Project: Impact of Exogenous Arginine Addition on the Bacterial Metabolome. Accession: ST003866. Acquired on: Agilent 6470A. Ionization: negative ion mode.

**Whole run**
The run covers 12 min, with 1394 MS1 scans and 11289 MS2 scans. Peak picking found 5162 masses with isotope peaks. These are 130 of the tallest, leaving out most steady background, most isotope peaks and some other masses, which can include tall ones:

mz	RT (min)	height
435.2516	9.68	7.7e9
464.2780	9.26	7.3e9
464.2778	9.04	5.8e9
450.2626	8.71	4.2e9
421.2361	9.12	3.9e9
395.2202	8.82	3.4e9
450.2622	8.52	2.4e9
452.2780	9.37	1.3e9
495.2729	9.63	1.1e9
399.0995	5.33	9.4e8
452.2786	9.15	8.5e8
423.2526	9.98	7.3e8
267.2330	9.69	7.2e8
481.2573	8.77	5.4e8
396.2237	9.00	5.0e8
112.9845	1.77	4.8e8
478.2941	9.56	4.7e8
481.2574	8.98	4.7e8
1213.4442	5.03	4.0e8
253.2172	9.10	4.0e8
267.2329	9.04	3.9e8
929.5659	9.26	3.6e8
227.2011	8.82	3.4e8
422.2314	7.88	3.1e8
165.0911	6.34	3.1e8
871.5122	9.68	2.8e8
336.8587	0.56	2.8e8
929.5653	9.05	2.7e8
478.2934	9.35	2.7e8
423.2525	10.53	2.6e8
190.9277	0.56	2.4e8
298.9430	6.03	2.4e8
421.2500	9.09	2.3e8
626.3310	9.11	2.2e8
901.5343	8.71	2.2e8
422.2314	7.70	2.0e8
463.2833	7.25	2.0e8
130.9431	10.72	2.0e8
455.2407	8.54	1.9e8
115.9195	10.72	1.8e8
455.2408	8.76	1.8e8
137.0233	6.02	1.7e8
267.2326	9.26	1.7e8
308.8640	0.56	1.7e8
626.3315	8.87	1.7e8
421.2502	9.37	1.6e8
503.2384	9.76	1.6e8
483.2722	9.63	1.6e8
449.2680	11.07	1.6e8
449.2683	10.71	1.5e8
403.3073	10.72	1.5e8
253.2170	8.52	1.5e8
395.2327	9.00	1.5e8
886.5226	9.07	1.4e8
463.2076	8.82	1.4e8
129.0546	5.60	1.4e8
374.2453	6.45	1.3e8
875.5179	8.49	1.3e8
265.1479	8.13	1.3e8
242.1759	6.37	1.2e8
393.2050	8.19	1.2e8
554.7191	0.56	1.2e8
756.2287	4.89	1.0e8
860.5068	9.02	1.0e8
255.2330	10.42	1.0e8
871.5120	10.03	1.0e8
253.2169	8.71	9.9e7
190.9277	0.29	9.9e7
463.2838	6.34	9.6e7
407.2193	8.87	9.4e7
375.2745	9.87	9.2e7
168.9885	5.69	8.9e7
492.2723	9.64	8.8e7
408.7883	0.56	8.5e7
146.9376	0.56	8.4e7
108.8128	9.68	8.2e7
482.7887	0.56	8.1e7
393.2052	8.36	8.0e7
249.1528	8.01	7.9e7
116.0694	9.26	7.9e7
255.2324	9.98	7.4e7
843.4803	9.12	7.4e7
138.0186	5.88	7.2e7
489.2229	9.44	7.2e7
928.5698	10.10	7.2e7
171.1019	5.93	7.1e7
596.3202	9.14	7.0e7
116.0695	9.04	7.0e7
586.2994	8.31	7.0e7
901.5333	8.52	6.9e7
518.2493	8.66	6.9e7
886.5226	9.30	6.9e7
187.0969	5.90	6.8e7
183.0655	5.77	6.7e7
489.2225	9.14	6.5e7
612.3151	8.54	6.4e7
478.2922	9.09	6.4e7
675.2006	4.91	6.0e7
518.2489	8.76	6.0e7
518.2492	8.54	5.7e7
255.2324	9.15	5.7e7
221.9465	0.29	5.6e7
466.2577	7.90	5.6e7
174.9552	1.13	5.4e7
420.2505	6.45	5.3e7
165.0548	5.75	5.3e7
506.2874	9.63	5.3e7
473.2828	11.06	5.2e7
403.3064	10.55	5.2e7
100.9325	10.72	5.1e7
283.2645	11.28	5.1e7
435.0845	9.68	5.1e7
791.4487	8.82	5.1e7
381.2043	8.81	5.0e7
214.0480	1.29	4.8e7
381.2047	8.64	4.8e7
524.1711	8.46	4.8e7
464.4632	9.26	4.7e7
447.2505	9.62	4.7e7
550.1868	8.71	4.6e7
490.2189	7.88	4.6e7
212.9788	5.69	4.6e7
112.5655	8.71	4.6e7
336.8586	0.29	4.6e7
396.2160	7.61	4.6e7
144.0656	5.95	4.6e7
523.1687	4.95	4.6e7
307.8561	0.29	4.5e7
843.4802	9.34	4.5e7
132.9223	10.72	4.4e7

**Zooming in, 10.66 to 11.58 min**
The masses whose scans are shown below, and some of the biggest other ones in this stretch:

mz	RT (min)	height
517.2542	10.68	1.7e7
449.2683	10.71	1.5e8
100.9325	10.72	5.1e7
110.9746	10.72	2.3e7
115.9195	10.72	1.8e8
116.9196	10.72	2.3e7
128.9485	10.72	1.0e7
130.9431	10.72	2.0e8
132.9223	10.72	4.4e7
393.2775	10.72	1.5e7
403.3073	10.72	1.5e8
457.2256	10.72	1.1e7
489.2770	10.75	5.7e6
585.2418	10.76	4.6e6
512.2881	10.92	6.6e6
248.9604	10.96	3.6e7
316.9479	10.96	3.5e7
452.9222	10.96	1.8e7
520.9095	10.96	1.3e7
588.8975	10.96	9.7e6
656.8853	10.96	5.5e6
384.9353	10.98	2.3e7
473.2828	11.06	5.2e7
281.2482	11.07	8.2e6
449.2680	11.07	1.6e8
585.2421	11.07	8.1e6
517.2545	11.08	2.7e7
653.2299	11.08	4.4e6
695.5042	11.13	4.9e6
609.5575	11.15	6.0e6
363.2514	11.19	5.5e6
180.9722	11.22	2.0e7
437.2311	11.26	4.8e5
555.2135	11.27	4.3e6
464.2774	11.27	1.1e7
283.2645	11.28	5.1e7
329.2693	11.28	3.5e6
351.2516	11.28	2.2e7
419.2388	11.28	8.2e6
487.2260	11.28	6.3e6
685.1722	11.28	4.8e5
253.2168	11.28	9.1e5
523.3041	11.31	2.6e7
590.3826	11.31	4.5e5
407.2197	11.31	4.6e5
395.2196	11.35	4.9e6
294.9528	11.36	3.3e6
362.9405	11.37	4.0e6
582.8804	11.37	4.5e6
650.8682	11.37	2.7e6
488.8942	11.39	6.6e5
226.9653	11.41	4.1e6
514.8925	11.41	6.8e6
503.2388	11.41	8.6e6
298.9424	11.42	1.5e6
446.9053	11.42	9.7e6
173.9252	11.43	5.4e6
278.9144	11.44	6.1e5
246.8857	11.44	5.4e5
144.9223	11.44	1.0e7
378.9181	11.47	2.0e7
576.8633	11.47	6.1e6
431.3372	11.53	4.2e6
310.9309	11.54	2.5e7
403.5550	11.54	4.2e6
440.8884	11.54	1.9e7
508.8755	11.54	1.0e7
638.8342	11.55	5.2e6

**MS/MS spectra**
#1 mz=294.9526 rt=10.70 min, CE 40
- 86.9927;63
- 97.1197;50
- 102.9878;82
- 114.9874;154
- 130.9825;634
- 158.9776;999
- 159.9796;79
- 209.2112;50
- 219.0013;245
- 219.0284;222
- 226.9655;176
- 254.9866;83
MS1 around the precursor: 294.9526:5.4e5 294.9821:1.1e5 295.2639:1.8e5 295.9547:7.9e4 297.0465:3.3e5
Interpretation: Likely inorganic or metal-containing ion. Confidence 0.80.

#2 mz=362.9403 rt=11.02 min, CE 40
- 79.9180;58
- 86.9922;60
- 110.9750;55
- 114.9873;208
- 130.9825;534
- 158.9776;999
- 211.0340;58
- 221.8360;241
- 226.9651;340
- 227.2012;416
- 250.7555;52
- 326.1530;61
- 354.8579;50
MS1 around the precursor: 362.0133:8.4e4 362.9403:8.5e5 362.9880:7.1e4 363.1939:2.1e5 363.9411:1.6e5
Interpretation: Likely inorganic or metal-containing ion. Confidence 0.80.

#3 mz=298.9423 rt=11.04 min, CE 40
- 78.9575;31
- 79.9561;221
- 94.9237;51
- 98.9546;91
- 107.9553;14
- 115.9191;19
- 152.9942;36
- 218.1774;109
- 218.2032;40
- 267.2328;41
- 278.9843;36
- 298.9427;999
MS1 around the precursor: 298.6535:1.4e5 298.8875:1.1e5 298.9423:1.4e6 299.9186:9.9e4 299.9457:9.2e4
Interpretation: Likely inorganic or metal-containing ion. Confidence 0.80.

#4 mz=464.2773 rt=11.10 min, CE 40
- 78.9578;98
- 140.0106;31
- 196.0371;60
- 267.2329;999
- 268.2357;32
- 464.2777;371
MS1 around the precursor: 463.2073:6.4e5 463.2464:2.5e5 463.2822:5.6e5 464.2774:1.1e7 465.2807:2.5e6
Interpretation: LPE 17:1, C22H44NO7P, [M-H]-; lysophosphatidylethanolamine by its class-specific fragments.
Annotated peaks:
- 78.9578 O3P-
- 196.0371 C5H11NO5P-
- 267.2329 C17H31O2- (loss of C5H12NO5P)
- 464.2777 precursor

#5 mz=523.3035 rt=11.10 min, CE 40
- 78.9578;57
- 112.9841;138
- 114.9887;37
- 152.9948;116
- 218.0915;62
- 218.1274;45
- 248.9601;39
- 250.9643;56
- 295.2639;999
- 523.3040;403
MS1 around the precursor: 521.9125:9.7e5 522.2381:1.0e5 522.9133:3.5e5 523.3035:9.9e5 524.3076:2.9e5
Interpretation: lysophosphatidylglycerol; LPG 19:1; C25H49O9P; [M-H]-.
Annotated peaks:
- 78.9578 O3P-
- 152.9948 C3H6O5P-
- 295.2639 C19H35O2-
- 523.3040 precursor

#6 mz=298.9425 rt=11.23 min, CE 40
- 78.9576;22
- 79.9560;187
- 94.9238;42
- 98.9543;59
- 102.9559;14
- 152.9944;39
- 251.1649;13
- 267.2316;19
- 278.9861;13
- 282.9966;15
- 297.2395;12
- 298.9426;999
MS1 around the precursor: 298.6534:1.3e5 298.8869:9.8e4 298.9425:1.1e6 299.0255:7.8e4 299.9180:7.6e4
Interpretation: Likely inorganic or metal-containing ion. This scan alone may not settle the call. Confidence 0.78.

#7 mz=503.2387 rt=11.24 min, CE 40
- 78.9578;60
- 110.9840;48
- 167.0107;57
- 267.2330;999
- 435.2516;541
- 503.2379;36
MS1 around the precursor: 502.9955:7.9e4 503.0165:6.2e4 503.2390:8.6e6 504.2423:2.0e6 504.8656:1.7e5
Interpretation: Likely the lipid LPA 18:1 (C21H41O7P, [M-H+HCOONa]-). Another ion of the same compound would help confirm this. Confidence 0.75.
Annotated peaks:
- 78.9578 O3P-
- 267.2330 C17H31O2-
- 435.2516 C21H40O7P- (loss of CHNaO2)
- 503.2379 precursor

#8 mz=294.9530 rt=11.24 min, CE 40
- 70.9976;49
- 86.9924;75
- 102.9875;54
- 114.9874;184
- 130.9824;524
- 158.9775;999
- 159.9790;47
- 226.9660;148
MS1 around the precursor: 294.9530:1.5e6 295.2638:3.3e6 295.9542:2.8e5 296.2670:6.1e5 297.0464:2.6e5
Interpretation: Likely inorganic or metal-containing ion. Confidence 0.80. The spectrum may be mixed.

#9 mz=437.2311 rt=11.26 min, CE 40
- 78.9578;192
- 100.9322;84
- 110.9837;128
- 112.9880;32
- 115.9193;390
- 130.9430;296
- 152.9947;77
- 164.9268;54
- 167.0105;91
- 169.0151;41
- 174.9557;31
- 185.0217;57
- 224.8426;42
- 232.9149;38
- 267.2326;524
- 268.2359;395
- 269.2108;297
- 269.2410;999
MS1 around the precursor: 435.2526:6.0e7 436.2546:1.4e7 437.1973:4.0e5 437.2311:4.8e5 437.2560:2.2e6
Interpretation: Best ion formula, uncertain: C20H38O8P-. Another ion of the same compound would help confirm this. The spectrum may be mixed.

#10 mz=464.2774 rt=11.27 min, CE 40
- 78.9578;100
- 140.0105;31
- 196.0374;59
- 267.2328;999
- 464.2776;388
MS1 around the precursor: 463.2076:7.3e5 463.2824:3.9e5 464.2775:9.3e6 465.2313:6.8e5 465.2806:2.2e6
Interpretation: lysophosphatidylethanolamine; LPE 17:1; C22H44NO7P; [M-H]-. The chain is known only by its carbons and double bonds.
Annotated peaks:
- 78.9578 O3P-
- 196.0374 C5H11NO5P-
- 267.2328 C17H31O2- (loss of C5H12NO5P)
- 464.2776 precursor

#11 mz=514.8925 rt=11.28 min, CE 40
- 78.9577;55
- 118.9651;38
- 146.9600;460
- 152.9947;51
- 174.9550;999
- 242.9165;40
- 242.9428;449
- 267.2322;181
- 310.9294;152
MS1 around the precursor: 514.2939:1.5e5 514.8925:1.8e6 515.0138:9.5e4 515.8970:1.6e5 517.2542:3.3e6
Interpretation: Likely inorganic or metal-containing ion. Confidence 0.80.

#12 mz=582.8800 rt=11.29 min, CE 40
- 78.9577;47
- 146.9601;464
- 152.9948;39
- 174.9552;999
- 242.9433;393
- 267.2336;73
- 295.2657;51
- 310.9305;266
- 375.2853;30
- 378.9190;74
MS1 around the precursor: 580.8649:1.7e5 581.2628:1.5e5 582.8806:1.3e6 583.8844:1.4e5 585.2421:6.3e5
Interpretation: Likely inorganic or metal-containing ion. Confidence 0.80.

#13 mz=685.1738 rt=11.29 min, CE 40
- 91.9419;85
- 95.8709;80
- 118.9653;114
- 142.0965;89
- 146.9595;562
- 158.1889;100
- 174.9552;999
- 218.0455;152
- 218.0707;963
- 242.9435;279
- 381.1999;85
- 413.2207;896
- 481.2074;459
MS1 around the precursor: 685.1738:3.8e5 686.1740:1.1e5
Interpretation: Formula: undetermined. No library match.

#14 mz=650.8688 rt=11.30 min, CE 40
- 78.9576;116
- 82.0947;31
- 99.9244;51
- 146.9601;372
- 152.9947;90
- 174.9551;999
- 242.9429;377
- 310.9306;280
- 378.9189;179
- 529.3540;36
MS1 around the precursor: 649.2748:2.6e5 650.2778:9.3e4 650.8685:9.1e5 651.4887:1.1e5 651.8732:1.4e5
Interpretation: Likely inorganic or metal-containing ion. Confidence 0.80.

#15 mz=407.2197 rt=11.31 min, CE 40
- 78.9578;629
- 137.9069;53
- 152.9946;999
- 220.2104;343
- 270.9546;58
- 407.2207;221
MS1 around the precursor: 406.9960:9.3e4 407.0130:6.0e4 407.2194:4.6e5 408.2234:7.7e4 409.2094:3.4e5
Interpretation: Likely the lipid LPA 16:1 (C19H37O7P, [M-H]-). Confidence 0.72.
Annotated peaks:
- 78.9578 O3P-
- 152.9946 C3H6O5P-
- 407.2207 precursor

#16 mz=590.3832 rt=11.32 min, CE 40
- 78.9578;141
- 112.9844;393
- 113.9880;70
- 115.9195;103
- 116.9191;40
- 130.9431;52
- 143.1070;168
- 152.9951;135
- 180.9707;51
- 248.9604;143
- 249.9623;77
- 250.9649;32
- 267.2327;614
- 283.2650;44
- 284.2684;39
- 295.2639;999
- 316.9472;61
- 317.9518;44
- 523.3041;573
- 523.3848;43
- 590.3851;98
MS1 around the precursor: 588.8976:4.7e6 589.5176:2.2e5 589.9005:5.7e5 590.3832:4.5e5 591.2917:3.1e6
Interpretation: Likely formula C30H58NO8P ([M-H]-, ion C30H57NO8P-). Confidence 0.93. Likely class: Glycerophospholipids. The spectrum may be mixed.
Annotated peaks:
- 78.9578 O3P-
- 143.1070 C8H15O2-
- 152.9951 C3H6O5P-
- 267.2327 C17H31O2-
- 295.2639 C19H35O2-
- 590.3851 precursor

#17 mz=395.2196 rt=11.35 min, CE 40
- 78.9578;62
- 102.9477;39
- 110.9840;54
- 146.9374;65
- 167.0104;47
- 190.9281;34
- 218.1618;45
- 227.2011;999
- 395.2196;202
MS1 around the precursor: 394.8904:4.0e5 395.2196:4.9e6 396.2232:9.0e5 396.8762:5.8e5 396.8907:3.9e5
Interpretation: Likely formula C18H37O7P ([M-H]-, ion C18H36O7P-). Confidence 0.98. Likely class: Glycerophospholipids.
Annotated peaks:
- 78.9578 O3P-
- 110.9840 CH4O4P-
- 167.0104 C4H8O5P-
- 227.2011 C14H27O2- (loss of C4H9O5P)
- 395.2196 precursor
Possible structures for C18H37O7P [M-H]- (probability):
- CCCCCCCCCCCCCC(=O)OCC(O)COP(=O)(O)OC (in silico) 14%
- (2-methoxy-3-phosphonooxypropyl) tetradecanoate, CCCCCCCCCCCCCC(=O)OCC(COP(=O)(O)O)OC 5%
- CCCCCCCCCCCCCC(=O)OC(CO)COP(=O)(O)OC (in silico) 4%
- not listed 77%

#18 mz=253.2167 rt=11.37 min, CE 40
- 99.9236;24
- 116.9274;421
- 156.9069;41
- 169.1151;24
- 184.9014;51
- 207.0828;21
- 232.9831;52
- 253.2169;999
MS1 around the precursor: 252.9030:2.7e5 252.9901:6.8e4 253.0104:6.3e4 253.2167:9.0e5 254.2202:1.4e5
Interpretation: Best ion formula, uncertain: C16H29O2-. Possibly formed in the source.

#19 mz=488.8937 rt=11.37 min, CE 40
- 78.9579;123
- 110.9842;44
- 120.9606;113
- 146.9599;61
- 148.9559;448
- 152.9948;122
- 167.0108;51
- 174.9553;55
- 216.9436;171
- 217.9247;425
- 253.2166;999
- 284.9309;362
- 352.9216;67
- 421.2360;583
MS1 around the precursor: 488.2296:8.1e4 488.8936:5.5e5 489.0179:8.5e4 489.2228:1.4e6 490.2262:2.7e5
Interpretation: Likely inorganic or metal-containing ion. Confidence 0.80. The spectrum may be mixed.

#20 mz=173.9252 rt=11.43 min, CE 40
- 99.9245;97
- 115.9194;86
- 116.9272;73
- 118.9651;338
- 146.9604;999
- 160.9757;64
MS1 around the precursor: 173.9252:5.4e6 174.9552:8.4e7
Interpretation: Likely inorganic or metal-containing ion. Confidence 0.80.

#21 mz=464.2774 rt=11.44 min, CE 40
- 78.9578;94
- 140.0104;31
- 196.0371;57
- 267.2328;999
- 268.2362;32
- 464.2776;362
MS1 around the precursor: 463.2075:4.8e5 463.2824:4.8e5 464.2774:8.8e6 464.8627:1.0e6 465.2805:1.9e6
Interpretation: LPE 17:1, C22H44NO7P, [M-H]-; lysophosphatidylethanolamine by its class-specific fragments.
Annotated peaks:
- 78.9578 O3P-
- 196.0371 C5H11NO5P-
- 267.2328 C17H31O2- (loss of C5H12NO5P)
- 464.2776 precursor

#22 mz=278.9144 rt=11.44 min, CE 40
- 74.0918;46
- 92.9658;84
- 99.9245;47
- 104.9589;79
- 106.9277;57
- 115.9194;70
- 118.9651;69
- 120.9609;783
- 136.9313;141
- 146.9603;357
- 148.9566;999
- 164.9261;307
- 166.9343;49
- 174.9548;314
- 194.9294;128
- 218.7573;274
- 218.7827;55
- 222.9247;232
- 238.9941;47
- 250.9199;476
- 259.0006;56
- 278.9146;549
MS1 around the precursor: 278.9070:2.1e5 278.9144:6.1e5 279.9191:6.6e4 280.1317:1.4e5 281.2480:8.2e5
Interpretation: Likely inorganic or metal-containing ion. Confidence 0.80.

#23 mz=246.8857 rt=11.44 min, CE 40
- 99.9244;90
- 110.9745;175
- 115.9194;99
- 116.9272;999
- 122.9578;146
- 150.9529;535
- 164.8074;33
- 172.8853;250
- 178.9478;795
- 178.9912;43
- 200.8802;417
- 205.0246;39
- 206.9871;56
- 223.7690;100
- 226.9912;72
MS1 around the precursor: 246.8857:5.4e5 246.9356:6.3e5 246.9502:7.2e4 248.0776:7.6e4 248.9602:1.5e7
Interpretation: Neutral losses: CH2O2 to 200.8802. Formula: undetermined. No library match. The spectrum may be mixed.

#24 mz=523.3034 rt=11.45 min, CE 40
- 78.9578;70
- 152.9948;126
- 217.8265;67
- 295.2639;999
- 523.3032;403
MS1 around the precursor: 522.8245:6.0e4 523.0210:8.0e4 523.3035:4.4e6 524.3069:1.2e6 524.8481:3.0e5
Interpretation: lysophosphatidylglycerol; LPG 19:1; C25H49O9P; [M-H]-.
Annotated peaks:
- 78.9578 O3P-
- 152.9948 C3H6O5P-
- 295.2639 C19H35O2-
- 523.3032 precursor

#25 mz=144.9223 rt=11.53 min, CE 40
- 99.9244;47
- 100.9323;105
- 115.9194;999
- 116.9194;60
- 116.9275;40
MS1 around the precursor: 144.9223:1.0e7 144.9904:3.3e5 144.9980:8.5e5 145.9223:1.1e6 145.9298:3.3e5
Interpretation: Likely inorganic or metal-containing ion. Confidence 0.80.

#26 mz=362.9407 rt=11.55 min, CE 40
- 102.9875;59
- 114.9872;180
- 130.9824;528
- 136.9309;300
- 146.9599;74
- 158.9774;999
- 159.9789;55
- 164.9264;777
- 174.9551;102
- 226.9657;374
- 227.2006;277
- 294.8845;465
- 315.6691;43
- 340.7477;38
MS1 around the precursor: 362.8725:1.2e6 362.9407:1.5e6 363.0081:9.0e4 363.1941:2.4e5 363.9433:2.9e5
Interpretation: Likely inorganic or metal-containing ion. Confidence 0.80.

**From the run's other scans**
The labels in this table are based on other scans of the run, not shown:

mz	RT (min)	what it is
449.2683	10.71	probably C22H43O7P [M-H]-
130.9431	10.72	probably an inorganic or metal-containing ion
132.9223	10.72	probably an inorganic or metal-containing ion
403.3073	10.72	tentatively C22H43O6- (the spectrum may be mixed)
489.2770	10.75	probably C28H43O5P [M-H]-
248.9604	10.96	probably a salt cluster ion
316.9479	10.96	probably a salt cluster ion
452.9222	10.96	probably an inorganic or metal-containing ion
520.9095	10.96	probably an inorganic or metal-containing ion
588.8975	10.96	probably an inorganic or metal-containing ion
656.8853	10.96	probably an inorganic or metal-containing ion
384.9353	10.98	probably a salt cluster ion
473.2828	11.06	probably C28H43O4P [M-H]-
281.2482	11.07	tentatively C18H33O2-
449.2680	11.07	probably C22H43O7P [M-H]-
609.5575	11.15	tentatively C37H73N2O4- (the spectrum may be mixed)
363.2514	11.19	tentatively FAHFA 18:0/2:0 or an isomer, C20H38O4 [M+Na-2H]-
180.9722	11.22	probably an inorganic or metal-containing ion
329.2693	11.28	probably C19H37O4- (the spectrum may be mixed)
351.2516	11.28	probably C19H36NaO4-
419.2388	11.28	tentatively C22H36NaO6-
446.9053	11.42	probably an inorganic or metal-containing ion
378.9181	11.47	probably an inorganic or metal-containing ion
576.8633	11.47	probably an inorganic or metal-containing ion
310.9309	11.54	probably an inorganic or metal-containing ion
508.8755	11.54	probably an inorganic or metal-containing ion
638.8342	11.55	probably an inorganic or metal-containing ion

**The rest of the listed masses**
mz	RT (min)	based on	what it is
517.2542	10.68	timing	probably [M-H+HCOONa]- of the molecule that gives 449.2683 (C22H43O7P)
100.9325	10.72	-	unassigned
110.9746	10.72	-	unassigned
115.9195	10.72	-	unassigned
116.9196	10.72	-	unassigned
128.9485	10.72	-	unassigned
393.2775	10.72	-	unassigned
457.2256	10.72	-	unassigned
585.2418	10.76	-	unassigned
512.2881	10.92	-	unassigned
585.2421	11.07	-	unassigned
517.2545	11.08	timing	probably [M-H+HCOONa]- of the molecule that gives 449.2680 (C22H43O7P)
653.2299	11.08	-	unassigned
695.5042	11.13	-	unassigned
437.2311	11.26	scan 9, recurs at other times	tentatively C20H38O8P- (the spectrum may be mixed) (perhaps background, or a peak's tail)
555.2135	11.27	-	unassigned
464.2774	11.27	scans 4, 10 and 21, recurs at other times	LPE 17:1, C22H44NO7P [M-H]- (perhaps background, or a peak's tail)
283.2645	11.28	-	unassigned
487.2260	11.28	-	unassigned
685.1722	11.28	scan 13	unassigned
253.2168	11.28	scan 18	tentatively C16H29O2-
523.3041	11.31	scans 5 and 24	LPG 19:1, C25H49O9P [M-H]-
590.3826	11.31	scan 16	probably C30H58NO8P [M-H]- (the spectrum may be mixed)
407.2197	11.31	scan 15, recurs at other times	likely LPA 16:1, C19H37O7P [M-H]- (perhaps background, or a peak's tail)
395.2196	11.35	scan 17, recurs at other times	probably C18H37O7P [M-H]- (perhaps background, or a peak's tail)
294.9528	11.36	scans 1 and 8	probably an inorganic or metal-containing ion
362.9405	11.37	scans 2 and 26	probably an inorganic or metal-containing ion
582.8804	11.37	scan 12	probably an inorganic or metal-containing ion
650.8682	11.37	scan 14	probably an inorganic or metal-containing ion
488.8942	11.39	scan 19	probably an inorganic or metal-containing ion
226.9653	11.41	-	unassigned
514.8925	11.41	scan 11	probably an inorganic or metal-containing ion
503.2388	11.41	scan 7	likely LPA 18:1, C21H41O7P [M-H+HCOONa]-
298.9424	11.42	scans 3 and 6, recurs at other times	probably an inorganic or metal-containing ion (perhaps background, or a peak's tail)
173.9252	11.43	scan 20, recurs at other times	probably an inorganic or metal-containing ion (perhaps background, or a peak's tail)
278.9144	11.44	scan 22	probably an inorganic or metal-containing ion
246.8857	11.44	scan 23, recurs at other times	unassigned (perhaps background, or a peak's tail)
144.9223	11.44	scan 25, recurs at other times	probably an inorganic or metal-containing ion (perhaps background, or a peak's tail)
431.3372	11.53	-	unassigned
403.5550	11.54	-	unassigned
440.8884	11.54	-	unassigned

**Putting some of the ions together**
- At 10.71 min, 2 masses probably come from one molecule, C22H43O7P: 449.2683 [M-H]- and 517.2542 [M-H+HCOONa]-.
- At 11.07 min, 2 masses probably come from one molecule, C22H43O7P: 449.2680 [M-H]- and 517.2545 [M-H+HCOONa]-.